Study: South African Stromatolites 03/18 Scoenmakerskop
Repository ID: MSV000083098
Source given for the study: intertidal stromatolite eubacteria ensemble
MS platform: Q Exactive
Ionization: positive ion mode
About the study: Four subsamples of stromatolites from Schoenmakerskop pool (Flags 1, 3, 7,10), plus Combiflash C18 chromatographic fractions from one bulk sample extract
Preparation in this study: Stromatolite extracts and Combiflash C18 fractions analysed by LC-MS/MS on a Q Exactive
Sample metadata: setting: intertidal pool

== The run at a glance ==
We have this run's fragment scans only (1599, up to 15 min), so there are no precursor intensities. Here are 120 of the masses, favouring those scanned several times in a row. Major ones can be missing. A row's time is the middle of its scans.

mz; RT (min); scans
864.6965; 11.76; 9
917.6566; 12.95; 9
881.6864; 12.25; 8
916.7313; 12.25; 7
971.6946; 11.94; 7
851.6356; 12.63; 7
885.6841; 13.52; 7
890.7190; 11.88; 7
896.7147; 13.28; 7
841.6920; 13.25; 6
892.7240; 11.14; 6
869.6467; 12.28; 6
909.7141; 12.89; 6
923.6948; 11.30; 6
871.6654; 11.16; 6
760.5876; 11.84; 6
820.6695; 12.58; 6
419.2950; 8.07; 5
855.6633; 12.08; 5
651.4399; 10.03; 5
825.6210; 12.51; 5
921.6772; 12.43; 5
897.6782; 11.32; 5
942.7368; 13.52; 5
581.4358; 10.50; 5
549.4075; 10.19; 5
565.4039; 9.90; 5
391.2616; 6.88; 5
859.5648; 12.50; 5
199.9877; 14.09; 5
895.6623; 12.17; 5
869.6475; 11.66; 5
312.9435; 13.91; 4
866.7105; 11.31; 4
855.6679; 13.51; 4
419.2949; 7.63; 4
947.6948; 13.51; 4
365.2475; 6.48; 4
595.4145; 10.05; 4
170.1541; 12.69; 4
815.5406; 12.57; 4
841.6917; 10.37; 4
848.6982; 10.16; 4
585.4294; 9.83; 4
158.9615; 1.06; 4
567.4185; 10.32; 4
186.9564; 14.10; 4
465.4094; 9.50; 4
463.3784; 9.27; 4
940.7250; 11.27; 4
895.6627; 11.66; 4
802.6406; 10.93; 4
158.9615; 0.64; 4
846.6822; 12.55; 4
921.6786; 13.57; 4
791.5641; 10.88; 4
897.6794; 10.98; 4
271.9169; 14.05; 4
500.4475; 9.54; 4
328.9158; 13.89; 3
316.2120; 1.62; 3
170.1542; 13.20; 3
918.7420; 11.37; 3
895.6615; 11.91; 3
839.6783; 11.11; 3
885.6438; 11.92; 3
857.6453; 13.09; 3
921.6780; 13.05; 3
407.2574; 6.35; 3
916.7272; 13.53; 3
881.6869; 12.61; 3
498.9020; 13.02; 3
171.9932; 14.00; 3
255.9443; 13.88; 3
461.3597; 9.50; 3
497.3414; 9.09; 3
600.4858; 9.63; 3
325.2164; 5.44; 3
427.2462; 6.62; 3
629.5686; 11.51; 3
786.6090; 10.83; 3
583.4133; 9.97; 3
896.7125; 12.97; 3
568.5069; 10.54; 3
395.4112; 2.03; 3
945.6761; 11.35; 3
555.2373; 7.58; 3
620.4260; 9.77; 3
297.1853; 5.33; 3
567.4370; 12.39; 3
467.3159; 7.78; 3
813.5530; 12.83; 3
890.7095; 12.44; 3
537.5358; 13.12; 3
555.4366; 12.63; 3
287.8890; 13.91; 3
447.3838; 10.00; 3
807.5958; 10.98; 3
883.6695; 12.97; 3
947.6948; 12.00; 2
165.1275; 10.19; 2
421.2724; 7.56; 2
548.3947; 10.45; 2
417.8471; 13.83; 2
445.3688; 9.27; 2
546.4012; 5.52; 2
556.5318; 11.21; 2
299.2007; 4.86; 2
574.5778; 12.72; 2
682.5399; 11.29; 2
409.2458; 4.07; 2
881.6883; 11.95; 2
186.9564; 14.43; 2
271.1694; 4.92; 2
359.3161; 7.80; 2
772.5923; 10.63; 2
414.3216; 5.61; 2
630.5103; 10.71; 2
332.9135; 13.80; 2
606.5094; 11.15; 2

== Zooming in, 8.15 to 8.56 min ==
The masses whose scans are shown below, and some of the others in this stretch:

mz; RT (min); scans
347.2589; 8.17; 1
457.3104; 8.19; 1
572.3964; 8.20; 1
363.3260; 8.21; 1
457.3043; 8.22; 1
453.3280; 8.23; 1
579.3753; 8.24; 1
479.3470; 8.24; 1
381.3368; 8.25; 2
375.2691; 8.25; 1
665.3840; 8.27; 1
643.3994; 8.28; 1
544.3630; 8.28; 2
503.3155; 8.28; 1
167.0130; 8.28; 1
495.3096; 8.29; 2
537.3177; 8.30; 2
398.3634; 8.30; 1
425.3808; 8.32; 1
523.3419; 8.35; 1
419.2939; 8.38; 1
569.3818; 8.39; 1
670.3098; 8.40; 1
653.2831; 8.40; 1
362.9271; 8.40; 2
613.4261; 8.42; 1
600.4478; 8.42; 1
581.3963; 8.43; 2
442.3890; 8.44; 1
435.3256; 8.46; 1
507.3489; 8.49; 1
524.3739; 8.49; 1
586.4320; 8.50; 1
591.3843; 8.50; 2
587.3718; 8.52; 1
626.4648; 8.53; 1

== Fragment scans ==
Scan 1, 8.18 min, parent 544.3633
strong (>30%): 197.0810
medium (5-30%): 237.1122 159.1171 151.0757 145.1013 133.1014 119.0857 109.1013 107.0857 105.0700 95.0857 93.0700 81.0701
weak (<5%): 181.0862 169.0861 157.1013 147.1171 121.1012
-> Ranked ion formulas (unconfirmed): C32H50NO6+, score 0.88. If C32H50NO6+: peaks explained: 237.1122 C13H17O4+, 197.0810 C10H13O4+, 181.0862 C10H13O3+, 169.0861 C9H13O3+, 159.1171 C12H15+, 157.1013 C12H13+, 151.0757 C9H11O2+, 147.1171 C11H15+, 145.1013 C11H13+, 133.1014 C10H13+, 119.0857 C9H11+, 109.1013 C8H13+, 107.0857 C8H11+, 105.0700 C8H9+, 95.0857 C7H11+, 93.0700 C7H9+, 81.0701 C6H9+. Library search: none.

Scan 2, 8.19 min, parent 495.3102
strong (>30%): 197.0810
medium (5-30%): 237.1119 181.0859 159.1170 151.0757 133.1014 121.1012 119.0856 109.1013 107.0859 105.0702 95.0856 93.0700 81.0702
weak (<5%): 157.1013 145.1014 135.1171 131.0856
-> Ranked ion formulas (unconfirmed): C31H43O5+, score 0.89. If C31H43O5+: fragment formulas: 237.1119 C13H17O4+, 197.0810 C10H13O4+, 181.0859 C10H13O3+, 159.1170 C12H15+, 157.1013 C12H13+, 151.0757 C9H11O2+, 145.1014 C11H13+, 135.1171 C10H15+, 133.1014 C10H13+, 131.0856 C10H11+, 119.0856 C9H11+, 109.1013 C8H13+, 107.0859 C8H11+, 105.0702 C8H9+, 95.0856 C7H11+, 93.0700 C7H9+, 81.0702 C6H9+. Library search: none.

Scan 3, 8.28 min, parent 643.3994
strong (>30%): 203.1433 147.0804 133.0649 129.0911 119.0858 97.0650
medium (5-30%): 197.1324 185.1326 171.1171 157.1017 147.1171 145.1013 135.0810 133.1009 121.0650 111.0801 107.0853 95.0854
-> Ranked ion formulas (unconfirmed): C41H55O6+, score 0.74. The first would be C41H54O6 as [M+H]+. If C41H55O6+: peaks explained: 203.1433 C14H19O+, 197.1324 C15H17+, 185.1326 C14H17+, 171.1171 C13H15+, 157.1017 C12H13+, 147.1171 C11H15+, 147.0804 C10H11O+, 145.1013 C11H13+, 135.0810 C9H11O+, 133.1009 C10H13+, 133.0649 C9H9O+, 129.0911 C7H13O2+, 121.0650 C8H9O+, 119.0858 C9H11+, 111.0801 C7H11O+, 107.0853 C8H11+, 97.0650 C6H9O+, 95.0854 C7H11+. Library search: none.

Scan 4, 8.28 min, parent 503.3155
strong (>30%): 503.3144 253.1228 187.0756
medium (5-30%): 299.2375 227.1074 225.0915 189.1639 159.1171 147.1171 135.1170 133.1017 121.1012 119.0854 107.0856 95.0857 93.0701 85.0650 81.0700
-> Formula only (level 4): ion C33H43O4+; adduct uncertain.
Annotated peaks:
- m/z 81.0700 C6H9+
- m/z 85.0650 C5H9O+
- m/z 93.0701 C7H9+
- m/z 95.0857 C7H11+
- m/z 107.0856 C8H11+
- m/z 119.0854 C9H11+
- m/z 133.1017 C10H13+
- m/z 135.1170 C10H15+
- m/z 147.1171 C11H15+
- m/z 159.1171 C12H15+
- m/z 187.0756 C12H11O2+
- m/z 189.1639 C14H21+
- m/z 225.0915 C15H13O2+
- m/z 227.1074 C15H15O2+
- m/z 253.1228 C17H17O2+
- m/z 299.2375 C21H31O+
- m/z 503.3144 C33H43O4+ (precursor)

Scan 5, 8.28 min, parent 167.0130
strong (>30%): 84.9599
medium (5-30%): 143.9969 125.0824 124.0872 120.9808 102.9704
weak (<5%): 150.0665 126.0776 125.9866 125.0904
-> Reads as inorganic or metal-containing ion. Confidence 0.80.

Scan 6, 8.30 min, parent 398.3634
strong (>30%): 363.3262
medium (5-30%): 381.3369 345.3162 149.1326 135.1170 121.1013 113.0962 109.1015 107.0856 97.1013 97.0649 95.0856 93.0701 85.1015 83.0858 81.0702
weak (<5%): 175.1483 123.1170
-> The ion is C24H48NO3+. Confidence 1.00.
Annotated peaks:
- m/z 81.0702 C6H9+
- m/z 83.0858 C6H11+
- m/z 85.1015 C6H13+
- m/z 93.0701 C7H9+
- m/z 95.0856 C7H11+
- m/z 97.0649 C6H9O+
- m/z 97.1013 C7H13+
- m/z 107.0856 C8H11+
- m/z 109.1015 C8H13+
- m/z 113.0962 C7H13O+
- m/z 135.1170 C10H15+
- m/z 149.1326 C11H17+
- m/z 345.3162 C24H41O+ (loss of 2 H2O + NH3)
- m/z 363.3262 C24H43O2+ (loss of H2O + NH3)
- m/z 381.3369 C24H45O3+ (loss of NH3)

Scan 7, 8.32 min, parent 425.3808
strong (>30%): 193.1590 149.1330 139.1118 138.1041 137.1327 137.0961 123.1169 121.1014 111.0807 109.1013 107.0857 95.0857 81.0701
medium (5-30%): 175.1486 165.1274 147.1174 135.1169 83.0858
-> Small ions: 165.1274 C11H17O+, 149.1330 C11H17+, 147.1174 C11H15+, 139.1118 C9H15O+, 137.1327 C10H17+, 137.0961 C9H13O+, 135.1169 C10H15+, 123.1169 C9H15+, 111.0807 C7H11O+, 109.1013 C8H13+, 107.0857 C8H11+, 95.0857 C7H11+, 83.0858 C6H11+, 81.0701 C6H9+. Ranked ion formulas (unconfirmed): C27H53OS+, score 0.27. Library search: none.

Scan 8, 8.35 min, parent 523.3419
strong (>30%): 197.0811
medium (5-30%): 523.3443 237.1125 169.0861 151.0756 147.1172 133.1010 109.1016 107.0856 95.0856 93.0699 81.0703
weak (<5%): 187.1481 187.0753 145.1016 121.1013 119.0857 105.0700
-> Ranked ion formulas (unconfirmed): C33H47O5+, score 0.84. If C33H47O5+: assigned ions: 237.1125 C13H17O4+, 197.0811 C10H13O4+, 187.0753 C12H11O2+, 169.0861 C9H13O3+, 151.0756 C9H11O2+, 147.1172 C11H15+, 133.1010 C10H13+, 119.0857 C9H11+, 109.1016 C8H13+, 107.0856 C8H11+, 95.0856 C7H11+, 93.0699 C7H9+, 81.0703 C6H9+. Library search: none.

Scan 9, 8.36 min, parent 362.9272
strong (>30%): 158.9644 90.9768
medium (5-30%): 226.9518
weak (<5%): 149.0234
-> Reads as salt cluster ion. Confidence 0.94.

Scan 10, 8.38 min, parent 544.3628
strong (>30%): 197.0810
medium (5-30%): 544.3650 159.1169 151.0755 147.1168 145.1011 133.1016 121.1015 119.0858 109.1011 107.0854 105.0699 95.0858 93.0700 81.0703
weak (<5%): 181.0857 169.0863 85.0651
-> Ranked ion formulas (unconfirmed): C32H50NO6+, score 0.59. If C32H50NO6+: peaks explained: 197.0810 C10H13O4+, 181.0857 C10H13O3+, 169.0863 C9H13O3+, 159.1169 C12H15+, 151.0755 C9H11O2+, 147.1168 C11H15+, 145.1011 C11H13+, 133.1016 C10H13+, 119.0858 C9H11+, 109.1011 C8H13+, 107.0854 C8H11+, 105.0699 C8H9+, 95.0858 C7H11+, 93.0700 C7H9+, 85.0651 C5H9O+, 81.0703 C6H9+. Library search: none.

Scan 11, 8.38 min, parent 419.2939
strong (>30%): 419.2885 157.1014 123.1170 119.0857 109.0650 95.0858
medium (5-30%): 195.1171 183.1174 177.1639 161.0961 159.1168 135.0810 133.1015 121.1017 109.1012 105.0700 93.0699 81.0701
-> The ion is C29H39O2+. Confidence 0.96.
Annotated peaks:
- m/z 81.0701 C6H9+
- m/z 93.0699 C7H9+
- m/z 95.0858 C7H11+
- m/z 105.0700 C8H9+
- m/z 109.0650 C7H9O+
- m/z 109.1012 C8H13+
- m/z 119.0857 C9H11+
- m/z 123.1170 C9H15+
- m/z 133.1015 C10H13+
- m/z 135.0810 C9H11O+
- m/z 157.1014 C12H13+
- m/z 159.1168 C12H15+
- m/z 161.0961 C11H13O+
- m/z 177.1639 C13H21+
- m/z 183.1174 C14H15+
- m/z 195.1171 C15H15+

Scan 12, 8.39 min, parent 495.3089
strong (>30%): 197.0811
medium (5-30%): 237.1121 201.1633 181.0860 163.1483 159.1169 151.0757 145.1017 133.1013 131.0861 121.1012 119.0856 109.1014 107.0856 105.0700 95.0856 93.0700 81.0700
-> Small ions: 163.1483 C12H19+, 159.1169 C12H15+, 151.0757 C9H11O2+, 145.1017 C11H13+, 133.1013 C10H13+, 131.0861 C10H11+, 119.0856 C9H11+, 109.1014 C8H13+, 107.0856 C8H11+, 105.0700 C8H9+, 95.0856 C7H11+, 93.0700 C7H9+, 81.0700 C6H9+. Ranked ion formulas (unconfirmed): C24H48O8P+, score 0.38. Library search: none.

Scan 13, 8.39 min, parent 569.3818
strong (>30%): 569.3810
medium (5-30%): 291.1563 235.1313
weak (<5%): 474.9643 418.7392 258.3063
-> Tentative composition C33H54NaO6+. Confidence 0.62.
Annotated peaks:
- m/z 235.1313 C12H20NaO3+
- m/z 291.1563 C15H24NaO4+
- m/z 569.3810 C33H54NaO6+ (precursor)
Possible structures for C33H54O6 [M+Na]+ (probability):
- trioctyl benzene-1,2,4-tricarboxylate, CCCCCCCCOC(=O)c1ccc(C(=O)OCCCCCCCC)c(C(=O)OCCCCCCCC)c1 0.07
- Tris(2-ethylhexyl)trimellitate, CCCCC(CC)COC(=O)c1ccc(C(=O)OCC(CC)CCCC)c(C(=O)OCC(CC)CCCC)c1 0.03
- other 0.90

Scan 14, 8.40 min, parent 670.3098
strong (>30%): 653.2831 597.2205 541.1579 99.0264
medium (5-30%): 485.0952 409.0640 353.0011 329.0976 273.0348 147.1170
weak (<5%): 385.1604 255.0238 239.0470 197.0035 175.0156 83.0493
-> Mass differences fit NH3 to 653.2831. Small ions: 147.1170 C11H15+. Ranked ion formulas (unconfirmed): C39H45FN3O4S+, score 0.10. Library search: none.

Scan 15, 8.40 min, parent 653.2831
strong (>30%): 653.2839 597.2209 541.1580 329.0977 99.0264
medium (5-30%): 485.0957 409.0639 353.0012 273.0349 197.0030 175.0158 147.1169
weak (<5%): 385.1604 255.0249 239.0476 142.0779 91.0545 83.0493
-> Mass differences fit C4H8 to 597.2209. Small ions: 147.1169 C11H15+. No formula scored well. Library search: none.

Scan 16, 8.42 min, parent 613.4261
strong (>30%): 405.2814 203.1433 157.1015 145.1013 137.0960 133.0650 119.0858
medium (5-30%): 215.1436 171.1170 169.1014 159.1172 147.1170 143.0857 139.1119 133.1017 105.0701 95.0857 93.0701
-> Tentative composition C41H57O4+. Confidence 0.80. Class: Prenol lipids.
Annotated peaks:
- m/z 93.0701 C7H9+
- m/z 95.0857 C7H11+
- m/z 105.0701 C8H9+
- m/z 119.0858 C9H11+
- m/z 133.0650 C9H9O+
- m/z 133.1017 C10H13+
- m/z 137.0960 C9H13O+
- m/z 139.1119 C9H15O+
- m/z 143.0857 C11H11+
- m/z 145.1013 C11H13+
- m/z 147.1170 C11H15+
- m/z 157.1015 C12H13+
- m/z 159.1172 C12H15+
- m/z 169.1014 C13H13+
- m/z 171.1170 C13H15+
- m/z 203.1433 C14H19O+
- m/z 215.1436 C15H19O+

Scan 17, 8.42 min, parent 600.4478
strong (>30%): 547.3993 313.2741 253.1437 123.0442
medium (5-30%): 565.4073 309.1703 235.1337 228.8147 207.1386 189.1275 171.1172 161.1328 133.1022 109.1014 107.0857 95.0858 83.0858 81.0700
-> Tentative composition C33H62NO8+.
Annotated peaks:
- m/z 81.0700 C6H9+
- m/z 83.0858 C6H11+
- m/z 95.0858 C7H11+
- m/z 107.0857 C8H11+
- m/z 109.1014 C8H13+
- m/z 123.0442 C7H7O2+
- m/z 133.1022 C10H13+
- m/z 161.1328 C12H17+
- m/z 171.1172 C13H15+
- m/z 189.1275 C13H17O+
- m/z 207.1386 C13H19O2+
- m/z 235.1337 C14H19O3+
- m/z 253.1437 C14H21O4+
- m/z 309.1703 C17H25O5+
- m/z 313.2741 C19H37O3+
- m/z 547.3993 C33H55O6+ (loss of 2 H2O + NH3)

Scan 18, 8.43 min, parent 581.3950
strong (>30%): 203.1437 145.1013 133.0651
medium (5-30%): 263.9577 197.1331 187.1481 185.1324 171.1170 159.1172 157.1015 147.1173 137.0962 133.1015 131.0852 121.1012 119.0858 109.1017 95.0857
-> Small ions: 171.1170 C13H15+, 159.1172 C12H15+, 157.1015 C12H13+, 147.1173 C11H15+, 145.1013 C11H13+, 137.0962 C9H13O+, 133.1015 C10H13+, 131.0852 C10H11+, 119.0858 C9H11+, 109.1017 C8H13+, 95.0857 C7H11+. Ranked ion formulas (unconfirmed): C35H53N2O5+, score 0.45. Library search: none.

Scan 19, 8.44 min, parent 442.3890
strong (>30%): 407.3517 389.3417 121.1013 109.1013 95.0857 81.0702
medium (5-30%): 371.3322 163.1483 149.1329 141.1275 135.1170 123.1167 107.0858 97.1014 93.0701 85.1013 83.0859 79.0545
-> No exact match. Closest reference: MG 18:1 ([M+NH4]+ 374.3265), shifted by +68.0626 (+C5H8). Formula C26H48O4, [M+NH4]+. The link is tentative.
Annotated peaks:
- m/z 79.0545 C6H7+
- m/z 81.0702 C6H9+
- m/z 83.0859 C6H11+
- m/z 85.1013 C6H13+
- m/z 93.0701 C7H9+
- m/z 95.0857 C7H11+
- m/z 97.1014 C7H13+
- m/z 107.0858 C8H11+
- m/z 109.1013 C8H13+
- m/z 123.1167 C9H15+
- m/z 135.1170 C10H15+
- m/z 141.1275 C9H17O+
- m/z 149.1329 C11H17+
- m/z 163.1483 C12H19+
- m/z 407.3517 C26H47O3+ (loss of H2O + NH3)

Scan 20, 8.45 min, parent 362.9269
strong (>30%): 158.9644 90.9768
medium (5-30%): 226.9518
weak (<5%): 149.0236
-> Reads as salt cluster ion. Confidence 0.94.

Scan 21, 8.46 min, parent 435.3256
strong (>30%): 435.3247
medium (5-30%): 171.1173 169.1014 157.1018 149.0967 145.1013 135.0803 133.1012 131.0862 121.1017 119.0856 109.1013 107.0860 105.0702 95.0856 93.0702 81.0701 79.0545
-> Tentative composition C30H43O2+. Confidence 0.87.
Annotated peaks:
- m/z 79.0545 C6H7+
- m/z 81.0701 C6H9+
- m/z 93.0702 C7H9+
- m/z 95.0856 C7H11+
- m/z 105.0702 C8H9+
- m/z 107.0860 C8H11+
- m/z 109.1013 C8H13+
- m/z 119.0856 C9H11+
- m/z 131.0862 C10H11+
- m/z 133.1012 C10H13+
- m/z 135.0803 C9H11O+
- m/z 145.1013 C11H13+
- m/z 149.0967 C10H13O+
- m/z 157.1018 C12H13+
- m/z 169.1014 C13H13+
- m/z 171.1173 C13H15+
- m/z 435.3247 C30H43O2+ (precursor)

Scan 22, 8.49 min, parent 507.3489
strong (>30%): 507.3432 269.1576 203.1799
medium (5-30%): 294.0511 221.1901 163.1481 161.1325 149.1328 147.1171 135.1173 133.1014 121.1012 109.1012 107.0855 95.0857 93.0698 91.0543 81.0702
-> Tentative composition C33H47O4+. This ion alone may not settle the call. Confidence 0.53.
Annotated peaks:
- m/z 81.0702 C6H9+
- m/z 91.0543 C7H7+
- m/z 93.0698 C7H9+
- m/z 95.0857 C7H11+
- m/z 107.0855 C8H11+
- m/z 109.1012 C8H13+
- m/z 133.1014 C10H13+
- m/z 135.1173 C10H15+
- m/z 147.1171 C11H15+
- m/z 149.1328 C11H17+
- m/z 161.1325 C12H17+
- m/z 163.1481 C12H19+
- m/z 203.1799 C15H23+
- m/z 221.1901 C15H25O+
- m/z 507.3432 C33H47O4+ (precursor)

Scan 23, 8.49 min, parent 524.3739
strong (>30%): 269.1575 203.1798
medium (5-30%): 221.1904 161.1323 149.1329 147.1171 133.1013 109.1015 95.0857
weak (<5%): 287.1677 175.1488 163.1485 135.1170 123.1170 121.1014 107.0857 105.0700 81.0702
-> Tentative composition C33H50NO4+. Confidence 0.84.
Annotated peaks:
- m/z 95.0857 C7H11+
- m/z 107.0857 C8H11+
- m/z 109.1015 C8H13+
- m/z 133.1013 C10H13+
- m/z 147.1171 C11H15+
- m/z 149.1329 C11H17+
- m/z 161.1323 C12H17+
- m/z 203.1798 C15H23+
- m/z 221.1904 C15H25O+

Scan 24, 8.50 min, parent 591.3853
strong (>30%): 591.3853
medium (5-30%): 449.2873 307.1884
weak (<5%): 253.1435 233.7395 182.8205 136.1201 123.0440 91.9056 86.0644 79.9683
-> Small ions: 123.0440 C7H7O2+. Ranked ion formulas (unconfirmed): C32H56NaO8+, score 0.20. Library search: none.

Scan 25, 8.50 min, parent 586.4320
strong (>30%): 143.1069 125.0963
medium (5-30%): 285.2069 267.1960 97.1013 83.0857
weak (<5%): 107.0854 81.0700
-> Small ions: 143.1069 C8H15O2+, 125.0963 C8H13O+, 97.1013 C7H13+, 83.0857 C6H11+. No formula scored well. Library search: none.

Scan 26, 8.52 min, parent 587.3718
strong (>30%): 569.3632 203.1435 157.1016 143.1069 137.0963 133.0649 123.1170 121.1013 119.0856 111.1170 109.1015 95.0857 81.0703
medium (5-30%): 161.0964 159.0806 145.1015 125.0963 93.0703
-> Ranked ion formulas (unconfirmed): C38H51O5+, score 0.64; C33H51N2O7+, score 0.21; C36H52NaO5+, score 0.09. If C38H51O5+: assigned ions: 569.3632 C38H49O4+, 203.1435 C14H19O+, 161.0964 C11H13O+, 159.0806 C11H11O+, 157.1016 C12H13+, 145.1015 C11H13+, 143.1069 C8H15O2+, 137.0963 C9H13O+, 133.0649 C9H9O+, 125.0963 C8H13O+, 123.1170 C9H15+, 119.0856 C9H11+, 111.1170 C8H15+, 109.1015 C8H13+, 95.0857 C7H11+, 93.0703 C7H9+, 81.0703 C6H9+. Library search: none.

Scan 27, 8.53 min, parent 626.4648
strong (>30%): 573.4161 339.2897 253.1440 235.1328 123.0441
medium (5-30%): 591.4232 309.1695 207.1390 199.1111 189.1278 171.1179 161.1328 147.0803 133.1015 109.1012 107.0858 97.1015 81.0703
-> Small ions: 161.1328 C12H17+, 133.1015 C10H13+, 123.0441 C7H7O2+, 109.1012 C8H13+, 107.0858 C8H11+, 97.1015 C7H13+, 81.0703 C6H9+. Ranked ion formulas (unconfirmed): C35H64NO8+, score 0.20. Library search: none.

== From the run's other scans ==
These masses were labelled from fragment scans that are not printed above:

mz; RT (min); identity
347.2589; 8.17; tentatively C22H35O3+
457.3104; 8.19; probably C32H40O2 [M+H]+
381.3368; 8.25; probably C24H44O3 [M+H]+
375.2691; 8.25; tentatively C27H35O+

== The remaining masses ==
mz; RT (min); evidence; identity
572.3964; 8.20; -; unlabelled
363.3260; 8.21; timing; probably [M+H-H2O]+ of the molecule that gives 381.3368 (C24H44O3)
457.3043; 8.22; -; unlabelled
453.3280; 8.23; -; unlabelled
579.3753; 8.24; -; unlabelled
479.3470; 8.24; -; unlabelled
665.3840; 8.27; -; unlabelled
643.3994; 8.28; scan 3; unlabelled
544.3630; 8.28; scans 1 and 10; unlabelled
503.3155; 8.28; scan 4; C33H43O4+
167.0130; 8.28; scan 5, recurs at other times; probably an inorganic or metal-containing ion (perhaps background, or a peak's tail)
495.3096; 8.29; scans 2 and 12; unlabelled
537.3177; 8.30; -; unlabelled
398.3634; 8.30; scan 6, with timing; probably [M+NH4]+ of the molecule that gives 381.3368 (C24H44O3)
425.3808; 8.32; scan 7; unlabelled
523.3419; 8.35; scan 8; unlabelled
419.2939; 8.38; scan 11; C29H39O2+
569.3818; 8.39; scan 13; tentatively C33H54NaO6+
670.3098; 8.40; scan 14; unlabelled
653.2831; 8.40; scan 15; unlabelled
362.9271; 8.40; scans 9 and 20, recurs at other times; probably a salt cluster ion (perhaps background, or a peak's tail)
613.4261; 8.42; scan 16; tentatively C41H57O4+
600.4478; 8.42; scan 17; tentatively C33H62NO8+
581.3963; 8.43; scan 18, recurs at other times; unlabelled (perhaps background, or a peak's tail)
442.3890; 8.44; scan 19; probably C26H48O4 [M+NH4]+
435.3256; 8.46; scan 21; tentatively C30H43O2+
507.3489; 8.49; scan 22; tentatively C33H47O4+
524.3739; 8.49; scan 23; tentatively C33H50NO4+
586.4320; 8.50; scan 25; unlabelled
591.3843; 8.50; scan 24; unlabelled
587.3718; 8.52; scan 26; unlabelled
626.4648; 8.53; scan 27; unlabelled

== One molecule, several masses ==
- At 8.25 min, 3 masses probably come from one molecule, C24H44O3: 381.3368 [M+H]+, 398.3634 [M+NH4]+ and 363.3260 [M+H-H2O]+.